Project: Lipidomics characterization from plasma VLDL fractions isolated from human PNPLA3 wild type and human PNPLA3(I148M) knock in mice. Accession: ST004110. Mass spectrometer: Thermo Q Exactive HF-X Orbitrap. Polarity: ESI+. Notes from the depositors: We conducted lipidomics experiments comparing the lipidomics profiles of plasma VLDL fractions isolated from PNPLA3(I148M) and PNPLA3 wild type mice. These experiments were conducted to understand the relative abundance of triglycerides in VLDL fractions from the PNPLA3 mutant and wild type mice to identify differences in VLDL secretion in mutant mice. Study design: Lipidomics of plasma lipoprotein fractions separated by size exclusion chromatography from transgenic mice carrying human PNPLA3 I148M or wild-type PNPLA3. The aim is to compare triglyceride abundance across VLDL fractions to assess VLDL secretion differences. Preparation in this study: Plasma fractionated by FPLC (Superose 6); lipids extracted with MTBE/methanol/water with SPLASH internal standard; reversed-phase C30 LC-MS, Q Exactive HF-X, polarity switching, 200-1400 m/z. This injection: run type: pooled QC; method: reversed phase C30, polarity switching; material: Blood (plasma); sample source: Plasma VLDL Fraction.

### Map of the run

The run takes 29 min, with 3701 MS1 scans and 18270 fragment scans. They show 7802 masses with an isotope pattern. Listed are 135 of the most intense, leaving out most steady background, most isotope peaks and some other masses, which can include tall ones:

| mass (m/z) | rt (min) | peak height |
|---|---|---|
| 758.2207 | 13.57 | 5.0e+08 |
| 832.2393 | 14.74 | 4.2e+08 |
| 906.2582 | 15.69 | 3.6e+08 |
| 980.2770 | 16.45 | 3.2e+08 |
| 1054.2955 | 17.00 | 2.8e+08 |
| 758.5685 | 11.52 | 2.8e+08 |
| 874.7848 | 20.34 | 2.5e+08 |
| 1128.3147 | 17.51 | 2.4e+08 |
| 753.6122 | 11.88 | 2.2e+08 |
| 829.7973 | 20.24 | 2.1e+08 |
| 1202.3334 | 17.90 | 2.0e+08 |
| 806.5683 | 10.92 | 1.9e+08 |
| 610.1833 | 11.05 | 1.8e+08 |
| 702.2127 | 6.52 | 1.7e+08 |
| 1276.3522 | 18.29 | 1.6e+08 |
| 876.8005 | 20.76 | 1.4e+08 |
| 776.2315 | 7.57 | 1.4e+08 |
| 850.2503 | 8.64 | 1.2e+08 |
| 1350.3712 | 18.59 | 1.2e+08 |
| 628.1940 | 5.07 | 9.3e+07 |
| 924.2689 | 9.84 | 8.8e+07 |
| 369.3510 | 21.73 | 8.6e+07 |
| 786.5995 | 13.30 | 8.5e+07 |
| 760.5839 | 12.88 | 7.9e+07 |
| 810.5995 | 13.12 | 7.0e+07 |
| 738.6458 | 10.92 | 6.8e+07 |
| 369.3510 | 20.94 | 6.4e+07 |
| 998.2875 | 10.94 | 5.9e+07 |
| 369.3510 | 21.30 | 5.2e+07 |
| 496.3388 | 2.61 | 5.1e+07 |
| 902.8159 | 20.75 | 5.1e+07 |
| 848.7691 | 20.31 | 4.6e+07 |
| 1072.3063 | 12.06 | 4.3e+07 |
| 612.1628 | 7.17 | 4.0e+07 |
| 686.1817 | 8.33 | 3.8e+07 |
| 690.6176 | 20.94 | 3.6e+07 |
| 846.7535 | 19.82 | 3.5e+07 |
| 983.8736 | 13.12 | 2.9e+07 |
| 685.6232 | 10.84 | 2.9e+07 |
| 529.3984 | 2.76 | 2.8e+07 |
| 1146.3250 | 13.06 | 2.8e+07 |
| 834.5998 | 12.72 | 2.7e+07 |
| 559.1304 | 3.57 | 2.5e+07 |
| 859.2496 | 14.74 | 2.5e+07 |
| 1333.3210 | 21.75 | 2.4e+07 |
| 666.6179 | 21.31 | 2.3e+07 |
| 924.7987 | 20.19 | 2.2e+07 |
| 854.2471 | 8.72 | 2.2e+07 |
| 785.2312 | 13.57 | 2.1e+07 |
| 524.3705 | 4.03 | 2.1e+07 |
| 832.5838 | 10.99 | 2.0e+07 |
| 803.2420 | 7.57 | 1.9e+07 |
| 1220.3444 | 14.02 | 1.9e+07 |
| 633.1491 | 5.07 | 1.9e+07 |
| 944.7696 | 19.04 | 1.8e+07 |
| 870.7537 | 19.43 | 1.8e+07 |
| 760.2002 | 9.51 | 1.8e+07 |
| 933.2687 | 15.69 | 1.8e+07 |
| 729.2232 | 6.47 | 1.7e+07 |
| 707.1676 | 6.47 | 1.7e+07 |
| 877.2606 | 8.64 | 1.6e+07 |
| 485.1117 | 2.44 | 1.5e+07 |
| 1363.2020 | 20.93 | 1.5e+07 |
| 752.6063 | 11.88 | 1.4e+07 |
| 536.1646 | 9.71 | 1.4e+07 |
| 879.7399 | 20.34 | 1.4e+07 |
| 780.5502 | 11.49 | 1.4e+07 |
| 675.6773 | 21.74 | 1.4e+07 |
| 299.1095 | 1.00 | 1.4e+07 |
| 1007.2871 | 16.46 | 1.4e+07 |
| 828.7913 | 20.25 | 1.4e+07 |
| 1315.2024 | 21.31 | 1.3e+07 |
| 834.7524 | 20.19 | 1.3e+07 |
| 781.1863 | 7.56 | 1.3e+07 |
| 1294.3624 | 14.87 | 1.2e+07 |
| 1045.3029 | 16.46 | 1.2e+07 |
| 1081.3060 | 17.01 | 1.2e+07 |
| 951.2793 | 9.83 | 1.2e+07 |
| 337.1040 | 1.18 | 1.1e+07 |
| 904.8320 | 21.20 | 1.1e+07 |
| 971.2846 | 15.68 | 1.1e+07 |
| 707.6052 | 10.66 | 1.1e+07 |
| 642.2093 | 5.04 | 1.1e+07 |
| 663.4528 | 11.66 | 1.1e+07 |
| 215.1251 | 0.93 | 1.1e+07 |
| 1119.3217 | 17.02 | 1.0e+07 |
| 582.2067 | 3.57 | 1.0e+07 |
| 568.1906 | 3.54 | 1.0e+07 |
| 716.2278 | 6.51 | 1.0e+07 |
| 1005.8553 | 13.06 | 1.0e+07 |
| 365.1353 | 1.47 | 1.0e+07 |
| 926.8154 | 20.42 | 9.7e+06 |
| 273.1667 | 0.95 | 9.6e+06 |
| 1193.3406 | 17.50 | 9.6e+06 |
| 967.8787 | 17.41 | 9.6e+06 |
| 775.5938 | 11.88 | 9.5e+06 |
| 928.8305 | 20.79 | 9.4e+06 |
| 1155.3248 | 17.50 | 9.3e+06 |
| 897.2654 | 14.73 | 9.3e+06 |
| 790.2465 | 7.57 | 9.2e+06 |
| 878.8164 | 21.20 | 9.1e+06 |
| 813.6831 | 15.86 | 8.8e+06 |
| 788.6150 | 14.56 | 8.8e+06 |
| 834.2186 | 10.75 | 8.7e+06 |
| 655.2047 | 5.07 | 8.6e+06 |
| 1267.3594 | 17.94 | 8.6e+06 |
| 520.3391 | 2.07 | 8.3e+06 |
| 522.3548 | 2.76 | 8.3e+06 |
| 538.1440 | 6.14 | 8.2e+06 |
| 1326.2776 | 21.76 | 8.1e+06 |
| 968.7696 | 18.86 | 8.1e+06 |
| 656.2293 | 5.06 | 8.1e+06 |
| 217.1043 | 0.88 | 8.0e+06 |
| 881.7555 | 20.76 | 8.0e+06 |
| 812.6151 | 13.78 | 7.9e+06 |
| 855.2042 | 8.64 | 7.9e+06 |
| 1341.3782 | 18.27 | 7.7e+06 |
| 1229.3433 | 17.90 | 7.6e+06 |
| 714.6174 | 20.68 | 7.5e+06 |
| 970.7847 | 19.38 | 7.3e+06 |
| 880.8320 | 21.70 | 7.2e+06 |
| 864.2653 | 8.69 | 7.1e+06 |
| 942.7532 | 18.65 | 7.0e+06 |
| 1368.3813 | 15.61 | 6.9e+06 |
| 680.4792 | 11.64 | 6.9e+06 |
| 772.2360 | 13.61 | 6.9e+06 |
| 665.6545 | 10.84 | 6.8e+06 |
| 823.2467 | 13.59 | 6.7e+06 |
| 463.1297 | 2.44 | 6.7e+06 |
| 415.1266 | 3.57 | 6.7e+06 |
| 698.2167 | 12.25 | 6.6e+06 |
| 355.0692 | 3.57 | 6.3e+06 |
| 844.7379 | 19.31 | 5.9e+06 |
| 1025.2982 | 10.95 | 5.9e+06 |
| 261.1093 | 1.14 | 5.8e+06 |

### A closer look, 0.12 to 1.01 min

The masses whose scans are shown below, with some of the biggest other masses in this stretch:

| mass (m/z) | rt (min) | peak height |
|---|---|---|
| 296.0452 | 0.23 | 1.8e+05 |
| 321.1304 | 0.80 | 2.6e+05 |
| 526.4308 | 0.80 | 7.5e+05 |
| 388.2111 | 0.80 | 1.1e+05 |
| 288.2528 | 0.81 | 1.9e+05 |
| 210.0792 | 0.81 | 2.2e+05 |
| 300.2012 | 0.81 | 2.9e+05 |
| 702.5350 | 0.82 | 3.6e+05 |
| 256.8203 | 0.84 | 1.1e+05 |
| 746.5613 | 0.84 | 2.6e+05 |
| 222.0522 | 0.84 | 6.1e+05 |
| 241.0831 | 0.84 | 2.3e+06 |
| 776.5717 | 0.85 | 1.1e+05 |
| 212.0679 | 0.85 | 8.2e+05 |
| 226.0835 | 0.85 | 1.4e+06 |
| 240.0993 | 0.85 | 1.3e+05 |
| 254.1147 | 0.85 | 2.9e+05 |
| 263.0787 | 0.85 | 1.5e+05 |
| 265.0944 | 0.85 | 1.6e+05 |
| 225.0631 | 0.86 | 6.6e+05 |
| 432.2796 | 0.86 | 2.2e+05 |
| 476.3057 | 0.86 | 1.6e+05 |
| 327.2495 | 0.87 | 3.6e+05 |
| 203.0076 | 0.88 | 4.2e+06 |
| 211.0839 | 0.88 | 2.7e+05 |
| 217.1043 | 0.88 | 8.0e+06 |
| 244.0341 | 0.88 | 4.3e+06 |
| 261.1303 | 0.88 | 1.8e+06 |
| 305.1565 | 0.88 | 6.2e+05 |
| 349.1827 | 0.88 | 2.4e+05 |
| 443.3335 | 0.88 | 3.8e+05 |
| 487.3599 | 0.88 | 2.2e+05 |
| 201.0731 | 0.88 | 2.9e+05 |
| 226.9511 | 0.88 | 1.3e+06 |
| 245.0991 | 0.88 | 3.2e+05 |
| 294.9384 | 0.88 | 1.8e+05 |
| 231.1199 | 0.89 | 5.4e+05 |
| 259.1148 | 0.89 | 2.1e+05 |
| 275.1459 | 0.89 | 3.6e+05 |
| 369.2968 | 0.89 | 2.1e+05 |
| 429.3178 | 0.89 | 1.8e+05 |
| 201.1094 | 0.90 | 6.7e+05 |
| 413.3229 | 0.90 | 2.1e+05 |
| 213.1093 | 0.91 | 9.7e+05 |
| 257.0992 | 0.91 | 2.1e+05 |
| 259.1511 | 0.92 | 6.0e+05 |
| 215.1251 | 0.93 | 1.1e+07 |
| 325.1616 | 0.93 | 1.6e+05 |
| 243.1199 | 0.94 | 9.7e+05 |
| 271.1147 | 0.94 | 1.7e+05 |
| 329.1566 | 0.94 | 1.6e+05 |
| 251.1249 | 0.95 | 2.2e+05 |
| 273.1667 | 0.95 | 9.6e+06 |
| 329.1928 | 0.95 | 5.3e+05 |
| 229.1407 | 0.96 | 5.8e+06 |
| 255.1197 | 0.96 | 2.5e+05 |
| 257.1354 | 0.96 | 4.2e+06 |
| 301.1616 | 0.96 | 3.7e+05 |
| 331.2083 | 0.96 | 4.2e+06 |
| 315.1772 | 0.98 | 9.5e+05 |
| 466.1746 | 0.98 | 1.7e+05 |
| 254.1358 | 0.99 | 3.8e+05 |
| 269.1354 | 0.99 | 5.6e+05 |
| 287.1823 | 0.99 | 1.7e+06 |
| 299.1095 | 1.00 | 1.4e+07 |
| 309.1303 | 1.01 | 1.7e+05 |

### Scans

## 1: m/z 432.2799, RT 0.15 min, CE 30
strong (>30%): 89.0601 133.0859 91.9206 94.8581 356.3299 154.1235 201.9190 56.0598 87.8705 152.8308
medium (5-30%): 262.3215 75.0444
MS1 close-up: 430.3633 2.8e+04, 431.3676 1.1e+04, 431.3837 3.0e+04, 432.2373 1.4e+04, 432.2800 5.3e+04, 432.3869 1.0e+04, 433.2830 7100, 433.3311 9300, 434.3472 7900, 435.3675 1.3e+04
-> Tentative composition C18H42NO10+. This scan alone may not settle the call.

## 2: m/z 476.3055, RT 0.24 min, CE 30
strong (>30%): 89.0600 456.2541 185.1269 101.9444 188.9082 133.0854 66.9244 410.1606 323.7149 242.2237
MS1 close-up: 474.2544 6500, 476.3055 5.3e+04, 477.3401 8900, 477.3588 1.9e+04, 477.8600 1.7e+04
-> Likely decaethylene glycol, OCCOCCOCCOCCOCCOCCOCCOCCOCCOCCO (C20H42O11, [M+NH4]+). Some main peaks are unassigned, so the spectrum may be mixed.

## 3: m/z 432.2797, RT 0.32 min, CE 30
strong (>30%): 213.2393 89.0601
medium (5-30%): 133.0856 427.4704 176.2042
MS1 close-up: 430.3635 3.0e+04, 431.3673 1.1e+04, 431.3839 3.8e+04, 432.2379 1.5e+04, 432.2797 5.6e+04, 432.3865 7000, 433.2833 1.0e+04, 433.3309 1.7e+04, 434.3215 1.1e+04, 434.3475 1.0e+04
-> Tentative composition C18H42NO10+. Some main peaks are unassigned, so the spectrum may be mixed.

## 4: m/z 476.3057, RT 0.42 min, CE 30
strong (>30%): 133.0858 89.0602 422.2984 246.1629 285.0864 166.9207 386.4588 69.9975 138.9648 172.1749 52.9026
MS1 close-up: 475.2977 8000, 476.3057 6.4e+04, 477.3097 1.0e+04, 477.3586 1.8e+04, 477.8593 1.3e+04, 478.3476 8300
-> Likely decaethylene glycol, OCCOCCOCCOCCOCCOCCOCCOCCOCCOCCO (C20H42O11, [M+NH4]+). Some main peaks are unassigned, so the spectrum may be mixed.

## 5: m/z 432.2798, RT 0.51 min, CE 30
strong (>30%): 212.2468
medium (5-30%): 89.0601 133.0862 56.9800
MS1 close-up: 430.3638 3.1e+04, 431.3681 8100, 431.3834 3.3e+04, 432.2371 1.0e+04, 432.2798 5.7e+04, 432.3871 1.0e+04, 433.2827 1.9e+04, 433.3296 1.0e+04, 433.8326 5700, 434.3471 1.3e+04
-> Tentative composition C18H42NO10+. Some main peaks are unassigned, so the spectrum may be mixed.

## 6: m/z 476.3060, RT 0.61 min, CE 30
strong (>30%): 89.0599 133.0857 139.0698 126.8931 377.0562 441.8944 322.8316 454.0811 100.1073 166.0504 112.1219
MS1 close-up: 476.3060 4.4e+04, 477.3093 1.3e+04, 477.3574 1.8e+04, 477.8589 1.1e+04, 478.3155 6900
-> Tentative composition C20H46NO11+. Some main peaks are unassigned, so the spectrum may be mixed.

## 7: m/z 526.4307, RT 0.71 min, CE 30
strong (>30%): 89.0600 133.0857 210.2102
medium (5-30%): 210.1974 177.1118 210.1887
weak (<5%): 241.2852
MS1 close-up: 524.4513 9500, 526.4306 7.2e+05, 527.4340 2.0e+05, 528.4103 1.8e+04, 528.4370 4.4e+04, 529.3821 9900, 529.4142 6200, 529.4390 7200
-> C27H60NO8+; most likely C27H56O8 as [M+NH4]+. No structure assigned. Class: Organooxygen compounds.
Chance of each structure for C27H56O8 [M+NH4]+: CCCCCCCCCCCCCOCCOCCOCCOCCOCCOCCOCCO 19% | CCCCCCCCCCCC(C)OCCOCCOCCOCCOCCOCCOCCO (in silico) 10% | none of these 71%

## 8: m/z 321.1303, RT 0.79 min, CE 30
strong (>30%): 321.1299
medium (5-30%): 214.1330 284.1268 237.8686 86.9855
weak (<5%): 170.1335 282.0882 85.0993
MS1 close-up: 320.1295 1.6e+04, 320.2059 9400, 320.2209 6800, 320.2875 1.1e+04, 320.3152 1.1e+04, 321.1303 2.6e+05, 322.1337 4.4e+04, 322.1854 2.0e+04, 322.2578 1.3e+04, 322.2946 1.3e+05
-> Ion formula C12H26KO7+; adduct and structure open. Another ion of the same compound would help confirm this.

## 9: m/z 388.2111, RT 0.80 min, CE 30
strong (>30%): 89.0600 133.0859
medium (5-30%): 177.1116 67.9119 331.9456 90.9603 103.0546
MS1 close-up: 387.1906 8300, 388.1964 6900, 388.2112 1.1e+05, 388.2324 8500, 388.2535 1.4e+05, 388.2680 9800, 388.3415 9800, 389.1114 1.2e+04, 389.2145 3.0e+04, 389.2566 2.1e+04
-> Tentative composition C22H30NO5+. The spectrum may be mixed.

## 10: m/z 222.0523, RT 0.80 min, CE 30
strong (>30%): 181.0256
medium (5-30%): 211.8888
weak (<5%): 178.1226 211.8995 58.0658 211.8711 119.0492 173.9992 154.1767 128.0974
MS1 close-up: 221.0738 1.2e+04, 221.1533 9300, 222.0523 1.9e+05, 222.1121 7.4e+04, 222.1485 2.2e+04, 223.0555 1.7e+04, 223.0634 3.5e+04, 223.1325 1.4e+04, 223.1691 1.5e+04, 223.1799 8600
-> Tentative composition C7H13NO5P+. This scan alone may not settle the call.

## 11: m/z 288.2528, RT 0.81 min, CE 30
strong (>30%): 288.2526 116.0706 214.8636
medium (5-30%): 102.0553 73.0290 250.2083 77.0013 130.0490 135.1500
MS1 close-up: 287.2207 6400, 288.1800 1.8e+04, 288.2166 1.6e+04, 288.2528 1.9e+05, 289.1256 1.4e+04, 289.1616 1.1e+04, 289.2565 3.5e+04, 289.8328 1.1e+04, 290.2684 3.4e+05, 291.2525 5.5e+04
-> Tentative composition C16H34NO3+.

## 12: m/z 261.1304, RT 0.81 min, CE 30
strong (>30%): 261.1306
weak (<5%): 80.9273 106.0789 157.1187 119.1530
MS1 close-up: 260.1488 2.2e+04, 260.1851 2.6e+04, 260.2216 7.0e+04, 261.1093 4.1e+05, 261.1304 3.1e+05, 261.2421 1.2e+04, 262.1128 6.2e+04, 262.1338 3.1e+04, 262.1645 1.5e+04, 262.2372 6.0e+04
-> Ion formula C10H22NaO6+; adduct and structure open. Another ion of the same compound would help confirm this. The spectrum may be mixed.

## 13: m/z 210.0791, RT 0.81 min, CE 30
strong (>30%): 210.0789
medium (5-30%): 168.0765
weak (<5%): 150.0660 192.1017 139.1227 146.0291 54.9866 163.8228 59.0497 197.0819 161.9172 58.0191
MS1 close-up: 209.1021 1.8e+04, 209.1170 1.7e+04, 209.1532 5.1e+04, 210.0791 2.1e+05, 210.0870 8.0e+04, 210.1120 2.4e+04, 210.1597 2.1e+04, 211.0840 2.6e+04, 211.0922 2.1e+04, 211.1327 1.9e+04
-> Low-mass fragments fit 59.0497 C3H7O+. No formula scored well. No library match.

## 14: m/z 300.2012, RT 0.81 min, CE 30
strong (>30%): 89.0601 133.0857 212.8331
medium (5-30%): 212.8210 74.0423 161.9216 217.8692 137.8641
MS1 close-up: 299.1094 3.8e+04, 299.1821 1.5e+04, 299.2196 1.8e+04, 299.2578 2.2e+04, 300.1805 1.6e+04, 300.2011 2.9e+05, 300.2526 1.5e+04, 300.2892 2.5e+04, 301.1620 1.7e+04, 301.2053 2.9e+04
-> Tentative composition C12H30NO7+.
Chance of each structure for C12H26O7 [M+NH4]+: Hexaethylene glycol, OCCOCCOCCOCCOCCOCCO 47% | none of these 53%

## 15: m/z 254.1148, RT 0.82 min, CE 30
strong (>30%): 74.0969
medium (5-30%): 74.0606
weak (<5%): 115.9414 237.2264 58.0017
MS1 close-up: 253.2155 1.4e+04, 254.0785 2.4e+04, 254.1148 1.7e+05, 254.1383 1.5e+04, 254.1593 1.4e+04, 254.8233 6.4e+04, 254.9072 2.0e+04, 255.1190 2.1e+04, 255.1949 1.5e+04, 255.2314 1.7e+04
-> Low-mass fragments fit 74.0969 C4H12N+, 74.0606 C3H8NO+. Tentative formulas, best first: C9H21NO5P+ 0.66. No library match.

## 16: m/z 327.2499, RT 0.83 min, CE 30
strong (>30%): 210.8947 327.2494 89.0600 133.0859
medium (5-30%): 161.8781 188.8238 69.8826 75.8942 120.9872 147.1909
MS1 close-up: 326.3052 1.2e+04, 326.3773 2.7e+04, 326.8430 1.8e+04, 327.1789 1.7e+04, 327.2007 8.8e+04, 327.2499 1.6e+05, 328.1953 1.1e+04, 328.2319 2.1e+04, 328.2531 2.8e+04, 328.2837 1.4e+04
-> Low-mass fragments fit 133.0859 C6H13O3+, 89.0600 C4H9O2+. No formula scored well. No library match.

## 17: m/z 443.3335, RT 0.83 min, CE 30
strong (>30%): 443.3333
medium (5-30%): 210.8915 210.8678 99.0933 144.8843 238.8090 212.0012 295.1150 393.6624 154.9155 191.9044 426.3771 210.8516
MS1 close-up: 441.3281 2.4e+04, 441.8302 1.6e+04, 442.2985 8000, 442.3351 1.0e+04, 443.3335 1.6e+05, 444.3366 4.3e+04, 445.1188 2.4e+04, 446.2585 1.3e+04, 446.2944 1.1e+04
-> Ion formula C23H48NaO6+; adduct and structure open. Another ion of the same compound would help confirm this.

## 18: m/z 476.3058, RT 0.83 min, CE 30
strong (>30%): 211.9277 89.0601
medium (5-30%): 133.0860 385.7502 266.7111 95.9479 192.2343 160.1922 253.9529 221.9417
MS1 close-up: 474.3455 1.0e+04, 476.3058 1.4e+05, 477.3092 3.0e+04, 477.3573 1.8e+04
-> Tentative composition C20H46NO11+. Some main peaks are unassigned, so the spectrum may be mixed.

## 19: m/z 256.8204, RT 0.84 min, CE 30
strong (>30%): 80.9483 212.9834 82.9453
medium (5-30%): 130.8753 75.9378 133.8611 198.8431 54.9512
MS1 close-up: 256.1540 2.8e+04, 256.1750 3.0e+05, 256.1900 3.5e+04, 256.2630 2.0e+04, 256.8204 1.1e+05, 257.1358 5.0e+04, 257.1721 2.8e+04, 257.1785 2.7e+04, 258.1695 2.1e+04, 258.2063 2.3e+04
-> Likely inorganic or metal-containing ion. The spectrum may be mixed.

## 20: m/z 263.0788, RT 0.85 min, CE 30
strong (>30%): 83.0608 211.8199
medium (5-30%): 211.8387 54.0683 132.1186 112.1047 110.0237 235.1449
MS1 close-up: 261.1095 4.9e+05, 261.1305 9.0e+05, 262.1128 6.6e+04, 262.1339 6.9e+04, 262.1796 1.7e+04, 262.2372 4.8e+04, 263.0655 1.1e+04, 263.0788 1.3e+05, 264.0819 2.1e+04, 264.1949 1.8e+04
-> Low-mass fragments fit 110.0237 C5H4NO2+, 83.0608 C4H7N2+. No formula scored well. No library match.

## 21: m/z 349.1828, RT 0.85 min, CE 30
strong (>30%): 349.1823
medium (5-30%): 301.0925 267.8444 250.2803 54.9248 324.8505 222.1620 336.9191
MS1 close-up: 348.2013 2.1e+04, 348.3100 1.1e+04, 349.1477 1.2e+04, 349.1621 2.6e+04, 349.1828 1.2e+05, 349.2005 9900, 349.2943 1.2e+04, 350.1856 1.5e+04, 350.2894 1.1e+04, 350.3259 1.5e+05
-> Tentative composition C14H30NaO8+. Another ion of the same compound would help confirm this.

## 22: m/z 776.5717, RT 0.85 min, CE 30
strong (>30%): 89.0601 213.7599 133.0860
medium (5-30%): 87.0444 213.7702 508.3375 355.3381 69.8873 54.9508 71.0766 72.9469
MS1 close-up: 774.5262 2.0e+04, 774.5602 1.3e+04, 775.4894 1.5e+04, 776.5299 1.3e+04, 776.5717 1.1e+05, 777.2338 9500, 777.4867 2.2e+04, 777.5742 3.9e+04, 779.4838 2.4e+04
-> Tentative composition C38H82NO14+. This spectrum alone may not be enough to confirm it.
Chance of each structure for C38H78O14 [M+NH4]+: CCCCCCCCCCCCOCCOCCOCCOCCOCCOCCOCCOCCOCCOCCOCCOCCOCCO 23% | none of these 77%

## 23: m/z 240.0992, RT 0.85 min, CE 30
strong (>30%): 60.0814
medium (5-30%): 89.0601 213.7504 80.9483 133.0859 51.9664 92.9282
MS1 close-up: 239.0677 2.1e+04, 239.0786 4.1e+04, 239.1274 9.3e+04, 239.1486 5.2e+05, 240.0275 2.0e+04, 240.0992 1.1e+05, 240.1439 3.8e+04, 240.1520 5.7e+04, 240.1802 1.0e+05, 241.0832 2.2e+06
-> Low-mass fragments fit 133.0859 C6H13O3+, 89.0601 C4H9O2+. No formula scored well. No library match. The spectrum may be mixed.

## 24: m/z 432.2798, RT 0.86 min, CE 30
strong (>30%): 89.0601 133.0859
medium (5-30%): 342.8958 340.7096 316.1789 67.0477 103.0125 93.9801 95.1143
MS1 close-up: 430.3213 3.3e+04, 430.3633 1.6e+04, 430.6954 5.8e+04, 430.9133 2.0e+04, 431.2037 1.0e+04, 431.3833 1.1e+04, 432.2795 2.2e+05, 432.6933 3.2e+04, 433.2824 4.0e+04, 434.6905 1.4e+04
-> Tentative composition C18H42NO10+.

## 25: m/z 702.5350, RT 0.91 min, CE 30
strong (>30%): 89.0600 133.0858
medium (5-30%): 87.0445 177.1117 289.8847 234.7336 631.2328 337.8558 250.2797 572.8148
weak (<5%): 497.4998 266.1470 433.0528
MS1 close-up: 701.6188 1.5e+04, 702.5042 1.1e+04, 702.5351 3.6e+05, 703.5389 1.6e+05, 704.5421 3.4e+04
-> Tentative composition C35H76NO12+.
Chance of each structure for C35H72O12 [M+NH4]+: CCCCCCCCCCCCCOCCOCCOCCOCCOCCOCCOCCOCCOCCOCCOCCO 22% | none of these 78%

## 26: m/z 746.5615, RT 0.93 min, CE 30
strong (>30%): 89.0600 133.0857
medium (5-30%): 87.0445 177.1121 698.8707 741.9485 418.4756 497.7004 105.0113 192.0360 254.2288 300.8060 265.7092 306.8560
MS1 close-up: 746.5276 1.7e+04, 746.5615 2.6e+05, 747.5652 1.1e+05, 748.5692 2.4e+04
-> Tentative composition C37H80NO13+. This spectrum alone may not be enough to confirm it.
Chance of each structure for C37H76O13 [M+NH4]+: CCCCCCCCCCCCCOCCOCCOCCOCCOCCOCCOCCOCCOCCOCCOCCOCCO 20% | none of these 80%

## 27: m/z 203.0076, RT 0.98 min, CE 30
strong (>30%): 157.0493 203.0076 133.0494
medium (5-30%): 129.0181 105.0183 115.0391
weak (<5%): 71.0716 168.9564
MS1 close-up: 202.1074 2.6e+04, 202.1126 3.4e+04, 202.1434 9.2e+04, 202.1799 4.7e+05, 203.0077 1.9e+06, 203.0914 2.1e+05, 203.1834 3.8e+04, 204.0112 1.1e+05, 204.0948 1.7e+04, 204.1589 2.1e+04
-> No formula scored well. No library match.

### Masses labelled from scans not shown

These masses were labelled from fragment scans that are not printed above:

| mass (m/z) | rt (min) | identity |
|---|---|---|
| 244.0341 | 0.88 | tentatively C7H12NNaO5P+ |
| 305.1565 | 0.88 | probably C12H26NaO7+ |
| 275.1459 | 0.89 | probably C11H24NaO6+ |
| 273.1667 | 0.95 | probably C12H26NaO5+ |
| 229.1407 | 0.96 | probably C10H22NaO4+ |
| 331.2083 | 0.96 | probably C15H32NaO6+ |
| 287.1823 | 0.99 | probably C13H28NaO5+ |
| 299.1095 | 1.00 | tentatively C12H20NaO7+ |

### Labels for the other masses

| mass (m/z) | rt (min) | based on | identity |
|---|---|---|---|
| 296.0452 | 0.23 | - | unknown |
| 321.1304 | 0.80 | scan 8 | probably C12H26KO7+ |
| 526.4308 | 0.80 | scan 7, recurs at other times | probably C27H56O8 [M+NH4]+ (perhaps background, or a peak's tail) |
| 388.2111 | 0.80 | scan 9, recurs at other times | tentatively C22H30NO5+ (the spectrum may be mixed) (perhaps background, or a peak's tail) |
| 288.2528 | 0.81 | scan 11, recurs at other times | tentatively C16H34NO3+ (perhaps background, or a peak's tail) |
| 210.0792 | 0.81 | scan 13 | unknown |
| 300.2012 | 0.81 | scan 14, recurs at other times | tentatively C12H30NO7+ (perhaps background, or a peak's tail) |
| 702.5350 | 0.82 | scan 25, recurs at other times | tentatively C35H76NO12+ (perhaps background, or a peak's tail) |
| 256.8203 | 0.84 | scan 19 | probably an inorganic or metal-containing ion |
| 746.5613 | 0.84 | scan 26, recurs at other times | tentatively C37H80NO13+ (perhaps background, or a peak's tail) |
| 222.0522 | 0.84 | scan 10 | tentatively C7H13NO5P+ |
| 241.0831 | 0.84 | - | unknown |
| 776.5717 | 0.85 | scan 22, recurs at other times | tentatively C38H82NO14+ (perhaps background, or a peak's tail) |
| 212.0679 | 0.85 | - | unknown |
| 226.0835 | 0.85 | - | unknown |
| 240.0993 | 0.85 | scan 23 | unknown |
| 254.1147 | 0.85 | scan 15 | unknown |
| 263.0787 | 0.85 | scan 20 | unknown |
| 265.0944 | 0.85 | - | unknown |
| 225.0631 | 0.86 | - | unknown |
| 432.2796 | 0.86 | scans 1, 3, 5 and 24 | tentatively C18H42NO10+ |
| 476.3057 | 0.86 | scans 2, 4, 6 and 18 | likely decaethylene glycol, C20H42O11 [M+NH4]+ (the spectrum may be mixed), usually a lab contaminant |
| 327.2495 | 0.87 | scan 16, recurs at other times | unknown (perhaps background, or a peak's tail) |
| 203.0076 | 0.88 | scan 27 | unknown |
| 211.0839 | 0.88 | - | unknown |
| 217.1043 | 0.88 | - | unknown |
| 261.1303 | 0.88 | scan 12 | probably C10H22NaO6+ (the spectrum may be mixed) |
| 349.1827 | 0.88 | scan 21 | tentatively C14H30NaO8+ |
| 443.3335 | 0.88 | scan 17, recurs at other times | probably C23H48NaO6+ (perhaps background, or a peak's tail) |
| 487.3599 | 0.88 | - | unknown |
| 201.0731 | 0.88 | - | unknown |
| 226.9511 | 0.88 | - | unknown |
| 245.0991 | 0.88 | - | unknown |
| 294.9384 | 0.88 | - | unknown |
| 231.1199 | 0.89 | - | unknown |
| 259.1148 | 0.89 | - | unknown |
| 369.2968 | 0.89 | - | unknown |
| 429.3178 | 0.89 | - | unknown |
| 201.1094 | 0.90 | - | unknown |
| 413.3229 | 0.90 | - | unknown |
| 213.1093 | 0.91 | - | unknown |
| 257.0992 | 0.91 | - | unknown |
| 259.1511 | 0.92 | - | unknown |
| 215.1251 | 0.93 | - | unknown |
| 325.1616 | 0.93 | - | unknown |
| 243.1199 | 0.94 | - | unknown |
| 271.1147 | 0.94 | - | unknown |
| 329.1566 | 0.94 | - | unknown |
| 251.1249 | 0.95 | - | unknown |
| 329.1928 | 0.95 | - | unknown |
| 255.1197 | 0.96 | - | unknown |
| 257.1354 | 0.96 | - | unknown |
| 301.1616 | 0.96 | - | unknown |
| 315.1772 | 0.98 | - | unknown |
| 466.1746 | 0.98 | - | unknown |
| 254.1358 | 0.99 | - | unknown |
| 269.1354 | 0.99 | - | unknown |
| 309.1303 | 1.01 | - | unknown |